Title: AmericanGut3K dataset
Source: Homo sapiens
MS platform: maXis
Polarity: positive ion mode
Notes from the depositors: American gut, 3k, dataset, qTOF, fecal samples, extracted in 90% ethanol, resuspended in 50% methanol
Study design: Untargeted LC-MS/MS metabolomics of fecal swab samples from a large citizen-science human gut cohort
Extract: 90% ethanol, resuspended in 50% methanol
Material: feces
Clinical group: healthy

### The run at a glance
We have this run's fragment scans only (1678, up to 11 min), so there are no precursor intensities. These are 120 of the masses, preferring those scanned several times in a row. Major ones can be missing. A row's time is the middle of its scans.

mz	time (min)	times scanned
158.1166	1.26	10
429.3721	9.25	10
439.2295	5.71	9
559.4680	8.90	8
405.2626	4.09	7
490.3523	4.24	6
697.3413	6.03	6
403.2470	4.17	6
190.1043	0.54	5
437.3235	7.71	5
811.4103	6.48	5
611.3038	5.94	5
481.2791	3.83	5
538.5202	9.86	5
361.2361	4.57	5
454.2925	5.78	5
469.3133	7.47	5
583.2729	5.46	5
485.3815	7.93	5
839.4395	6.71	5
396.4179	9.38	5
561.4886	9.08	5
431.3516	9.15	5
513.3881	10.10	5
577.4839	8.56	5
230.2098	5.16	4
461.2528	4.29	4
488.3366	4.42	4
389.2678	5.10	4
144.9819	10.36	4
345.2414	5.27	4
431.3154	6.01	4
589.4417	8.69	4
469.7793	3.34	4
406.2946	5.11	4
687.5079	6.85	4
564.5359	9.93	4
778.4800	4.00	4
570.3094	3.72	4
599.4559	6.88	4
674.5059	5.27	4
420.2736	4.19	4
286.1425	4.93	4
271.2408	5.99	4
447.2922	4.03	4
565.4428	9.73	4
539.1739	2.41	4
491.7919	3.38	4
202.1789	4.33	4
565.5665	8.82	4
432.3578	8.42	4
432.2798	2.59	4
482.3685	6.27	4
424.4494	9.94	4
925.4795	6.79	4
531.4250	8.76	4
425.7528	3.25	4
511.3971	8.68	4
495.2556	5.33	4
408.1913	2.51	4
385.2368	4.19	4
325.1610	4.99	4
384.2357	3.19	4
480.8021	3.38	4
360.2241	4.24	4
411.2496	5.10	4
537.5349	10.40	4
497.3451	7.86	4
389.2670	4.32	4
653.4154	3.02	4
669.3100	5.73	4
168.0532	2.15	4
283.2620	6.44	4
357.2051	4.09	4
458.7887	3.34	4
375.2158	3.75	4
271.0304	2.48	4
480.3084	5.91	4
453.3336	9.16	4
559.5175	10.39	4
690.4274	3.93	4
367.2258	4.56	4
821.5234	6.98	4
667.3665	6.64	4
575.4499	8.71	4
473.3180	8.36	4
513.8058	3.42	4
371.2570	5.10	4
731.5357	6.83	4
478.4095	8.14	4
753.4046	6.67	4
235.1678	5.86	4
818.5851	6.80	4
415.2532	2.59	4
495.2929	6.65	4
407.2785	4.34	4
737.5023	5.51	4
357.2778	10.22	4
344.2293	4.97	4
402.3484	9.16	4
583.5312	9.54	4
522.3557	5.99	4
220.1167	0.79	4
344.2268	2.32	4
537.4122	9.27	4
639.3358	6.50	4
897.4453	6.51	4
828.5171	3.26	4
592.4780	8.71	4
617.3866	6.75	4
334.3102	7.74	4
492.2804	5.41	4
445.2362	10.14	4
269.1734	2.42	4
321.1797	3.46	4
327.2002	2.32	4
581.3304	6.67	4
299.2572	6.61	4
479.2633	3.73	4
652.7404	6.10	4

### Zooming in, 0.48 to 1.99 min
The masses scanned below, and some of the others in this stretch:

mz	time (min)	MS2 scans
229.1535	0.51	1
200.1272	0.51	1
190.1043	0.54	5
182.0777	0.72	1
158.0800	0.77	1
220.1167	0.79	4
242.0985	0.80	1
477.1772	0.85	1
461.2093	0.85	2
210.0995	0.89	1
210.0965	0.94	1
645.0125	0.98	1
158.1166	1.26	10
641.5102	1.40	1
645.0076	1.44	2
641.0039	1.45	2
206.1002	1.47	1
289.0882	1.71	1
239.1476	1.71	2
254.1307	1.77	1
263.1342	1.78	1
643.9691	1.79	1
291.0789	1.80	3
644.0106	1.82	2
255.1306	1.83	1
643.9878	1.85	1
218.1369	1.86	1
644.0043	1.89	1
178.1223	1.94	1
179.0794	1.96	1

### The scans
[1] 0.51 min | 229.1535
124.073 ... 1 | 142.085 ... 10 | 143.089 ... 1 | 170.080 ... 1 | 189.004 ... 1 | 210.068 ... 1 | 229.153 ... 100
Tentative composition C11H21N2O3+. This scan alone may not settle the call.

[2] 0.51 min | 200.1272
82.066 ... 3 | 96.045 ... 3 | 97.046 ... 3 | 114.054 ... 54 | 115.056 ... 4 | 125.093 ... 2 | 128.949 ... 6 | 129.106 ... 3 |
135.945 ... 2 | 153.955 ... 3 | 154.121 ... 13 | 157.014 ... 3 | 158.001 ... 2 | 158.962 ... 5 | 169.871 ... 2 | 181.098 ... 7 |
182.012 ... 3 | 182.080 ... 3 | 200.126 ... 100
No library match. Formula candidates: C10H18NO3+, score 0.31. Precursor loses CH2O2 to 154.121. Low-mass fragments fit 114.054 C5H8NO2+, 82.066 C5H8N+.

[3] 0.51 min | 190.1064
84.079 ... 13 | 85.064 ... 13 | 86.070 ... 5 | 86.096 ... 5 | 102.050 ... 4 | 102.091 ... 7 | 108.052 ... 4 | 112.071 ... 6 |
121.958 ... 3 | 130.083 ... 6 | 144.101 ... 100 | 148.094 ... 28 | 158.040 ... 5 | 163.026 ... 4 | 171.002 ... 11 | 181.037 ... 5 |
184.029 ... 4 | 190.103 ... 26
The ion is C8H16NO4+. Class: Carboxylic acids and derivatives. This scan alone may not settle the call.
Peak assignments: 85.064: C5H9O+; 86.096: C5H12N+; 102.091: C5H12NO+; 144.101: C7H14NO2+

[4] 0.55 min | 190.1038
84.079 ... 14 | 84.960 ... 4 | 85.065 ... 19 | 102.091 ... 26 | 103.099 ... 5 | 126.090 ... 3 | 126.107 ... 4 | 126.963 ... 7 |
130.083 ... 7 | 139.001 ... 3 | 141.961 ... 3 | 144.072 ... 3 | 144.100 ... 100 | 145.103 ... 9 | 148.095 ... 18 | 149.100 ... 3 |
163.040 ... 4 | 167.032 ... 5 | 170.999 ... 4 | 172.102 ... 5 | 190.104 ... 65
Tentative composition C6H17NNaO4+. This ion alone may not settle the call.

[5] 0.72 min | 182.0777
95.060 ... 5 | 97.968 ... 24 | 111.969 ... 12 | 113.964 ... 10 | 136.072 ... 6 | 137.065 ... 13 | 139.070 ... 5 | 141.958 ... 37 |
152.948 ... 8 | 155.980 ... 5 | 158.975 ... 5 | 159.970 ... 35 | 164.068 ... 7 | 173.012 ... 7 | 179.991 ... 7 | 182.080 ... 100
Tentative composition C7H13NNaO3+. This scan alone may not settle the call. Some main peaks are unassigned, so the spectrum may be mixed.

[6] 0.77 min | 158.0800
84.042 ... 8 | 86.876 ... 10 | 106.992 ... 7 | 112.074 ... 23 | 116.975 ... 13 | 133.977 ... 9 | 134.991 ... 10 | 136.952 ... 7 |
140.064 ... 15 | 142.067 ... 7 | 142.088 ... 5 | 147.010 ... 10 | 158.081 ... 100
The ion is C7H12NO3+. This scan alone may not settle the call.

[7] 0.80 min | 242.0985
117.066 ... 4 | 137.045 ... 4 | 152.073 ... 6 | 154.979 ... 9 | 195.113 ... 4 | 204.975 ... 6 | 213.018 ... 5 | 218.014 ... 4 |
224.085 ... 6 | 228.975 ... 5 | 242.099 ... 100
Tentative composition C9H17NNaO5+. This ion alone may not settle the call.

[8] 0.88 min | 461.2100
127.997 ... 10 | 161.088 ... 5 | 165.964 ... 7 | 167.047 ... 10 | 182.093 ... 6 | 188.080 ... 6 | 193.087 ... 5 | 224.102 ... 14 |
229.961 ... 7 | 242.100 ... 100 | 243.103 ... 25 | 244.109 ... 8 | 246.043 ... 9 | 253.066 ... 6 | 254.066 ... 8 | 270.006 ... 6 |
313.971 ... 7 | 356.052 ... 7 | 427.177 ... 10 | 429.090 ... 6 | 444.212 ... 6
The ion is C18H34N2NaO10+. This scan alone may not settle the call.
Peak assignments: 127.997: C4H2NO4+; 193.087: C11H13O3+; 242.100: C9H17NNaO5+

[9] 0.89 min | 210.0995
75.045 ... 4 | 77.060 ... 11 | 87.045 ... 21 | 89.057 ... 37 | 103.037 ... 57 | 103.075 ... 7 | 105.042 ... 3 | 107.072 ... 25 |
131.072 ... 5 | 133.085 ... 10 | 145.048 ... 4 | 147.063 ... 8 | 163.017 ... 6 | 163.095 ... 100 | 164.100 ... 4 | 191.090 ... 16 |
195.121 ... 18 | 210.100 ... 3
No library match. No formula scored well. Low-mass fragments fit 87.045 C4H7O2+, 77.060 C3H9O2+.

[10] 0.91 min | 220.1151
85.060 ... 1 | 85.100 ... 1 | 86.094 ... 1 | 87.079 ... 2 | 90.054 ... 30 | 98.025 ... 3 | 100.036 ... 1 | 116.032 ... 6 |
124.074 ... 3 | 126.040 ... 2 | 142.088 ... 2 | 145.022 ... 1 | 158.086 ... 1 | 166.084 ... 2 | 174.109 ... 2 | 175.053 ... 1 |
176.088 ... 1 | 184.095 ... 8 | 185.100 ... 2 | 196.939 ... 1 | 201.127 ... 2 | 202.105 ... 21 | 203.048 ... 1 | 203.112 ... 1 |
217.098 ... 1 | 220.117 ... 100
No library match. No formula scored well. Precursor loses H2O to 202.105. Low-mass fragments fit 90.054 C3H8NO2+.

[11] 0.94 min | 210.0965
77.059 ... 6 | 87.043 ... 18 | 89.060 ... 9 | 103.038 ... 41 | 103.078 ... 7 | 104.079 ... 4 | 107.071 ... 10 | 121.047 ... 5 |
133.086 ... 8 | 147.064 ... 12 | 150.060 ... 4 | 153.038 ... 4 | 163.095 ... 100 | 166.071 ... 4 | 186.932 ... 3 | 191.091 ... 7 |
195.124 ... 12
The ion is C7H16NO6+.

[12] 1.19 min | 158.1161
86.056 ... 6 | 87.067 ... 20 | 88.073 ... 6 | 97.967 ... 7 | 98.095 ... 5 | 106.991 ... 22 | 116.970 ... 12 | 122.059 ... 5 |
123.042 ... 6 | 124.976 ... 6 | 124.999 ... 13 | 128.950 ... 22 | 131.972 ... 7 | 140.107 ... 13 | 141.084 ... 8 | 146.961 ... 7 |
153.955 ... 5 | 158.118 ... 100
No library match. No formula scored well. Precursor loses C2H4O2 to 98.095. Low-mass fragments fit 98.095 C6H12N+.

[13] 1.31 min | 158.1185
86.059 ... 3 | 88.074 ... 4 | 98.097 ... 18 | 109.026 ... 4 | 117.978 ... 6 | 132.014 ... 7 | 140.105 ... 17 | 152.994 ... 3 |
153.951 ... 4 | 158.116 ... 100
The ion is C8H16NO2+. This scan alone may not settle the call.

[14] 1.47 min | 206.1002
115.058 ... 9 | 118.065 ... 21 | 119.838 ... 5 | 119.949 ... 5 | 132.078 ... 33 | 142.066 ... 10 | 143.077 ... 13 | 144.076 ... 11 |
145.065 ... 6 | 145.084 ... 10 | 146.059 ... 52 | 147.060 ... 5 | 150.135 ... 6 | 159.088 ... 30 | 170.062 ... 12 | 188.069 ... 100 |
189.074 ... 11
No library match. No formula scored well. Low-mass fragments fit 144.076 C5H10N3O2+, 118.065 C8H8N+.

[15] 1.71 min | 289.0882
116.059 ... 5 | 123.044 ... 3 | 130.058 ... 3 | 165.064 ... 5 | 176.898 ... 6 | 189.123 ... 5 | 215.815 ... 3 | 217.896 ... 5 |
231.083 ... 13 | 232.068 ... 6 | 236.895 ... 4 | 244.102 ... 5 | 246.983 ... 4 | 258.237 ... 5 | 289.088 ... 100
Tentative composition C10H18NaO8+. This ion alone may not settle the call.

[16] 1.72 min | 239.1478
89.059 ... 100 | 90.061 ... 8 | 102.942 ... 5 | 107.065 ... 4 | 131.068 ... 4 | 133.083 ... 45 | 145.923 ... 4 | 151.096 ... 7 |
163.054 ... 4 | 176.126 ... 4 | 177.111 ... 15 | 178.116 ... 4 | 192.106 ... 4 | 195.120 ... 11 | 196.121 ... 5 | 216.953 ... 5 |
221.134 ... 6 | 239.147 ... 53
Likely pentaethylene glycol, OCCOCCOCCOCCOCCO (C10H22O6, [M+H]+). Class: Organooxygen compounds. This scan alone may not settle the call.
Peak assignments: 89.059: C4H9O2+ from *CCOCCO; 151.096: C6H15O4+ from *OCCOCCOCCO; 177.111: C8H17O4+ from *CCOCCOCCOCCO; 239.147: C10H23O6+ (precursor)
Chance of each structure for C10H22O6 [M+H]+: 0.86 pentaethylene glycol, OCCOCCOCCOCCOCCO; 0.14 not listed

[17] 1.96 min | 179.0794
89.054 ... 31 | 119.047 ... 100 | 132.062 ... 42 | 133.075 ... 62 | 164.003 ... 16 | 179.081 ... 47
Tentative composition C7H12N2NaO2+. This ion alone may not settle the call.

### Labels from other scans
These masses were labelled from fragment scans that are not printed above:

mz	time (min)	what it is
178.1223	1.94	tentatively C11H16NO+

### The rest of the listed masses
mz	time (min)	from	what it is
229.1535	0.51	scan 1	tentatively C11H21N2O3+
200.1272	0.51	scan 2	unknown
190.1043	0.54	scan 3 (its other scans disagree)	probably C8H16NO4+
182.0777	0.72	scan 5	tentatively C7H13NNaO3+ (the spectrum may be mixed)
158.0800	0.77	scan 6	probably C7H12NO3+
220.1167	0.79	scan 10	unknown
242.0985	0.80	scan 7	tentatively C9H17NNaO5+
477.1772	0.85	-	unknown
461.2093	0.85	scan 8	probably C18H34N2NaO10+
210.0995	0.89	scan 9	unknown
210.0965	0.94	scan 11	probably C7H16NO6+
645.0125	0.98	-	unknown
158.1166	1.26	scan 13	probably C8H16NO2+
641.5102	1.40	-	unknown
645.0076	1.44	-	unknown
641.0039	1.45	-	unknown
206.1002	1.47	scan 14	unknown
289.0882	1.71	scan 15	tentatively C10H18NaO8+
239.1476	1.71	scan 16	likely pentaethylene glycol, C10H22O6 [M+H]+, usually a lab contaminant
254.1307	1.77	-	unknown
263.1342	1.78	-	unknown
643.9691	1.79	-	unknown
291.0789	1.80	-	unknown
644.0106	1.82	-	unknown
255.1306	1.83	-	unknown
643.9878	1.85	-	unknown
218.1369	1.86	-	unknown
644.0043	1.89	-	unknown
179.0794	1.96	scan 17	tentatively C7H12N2NaO2+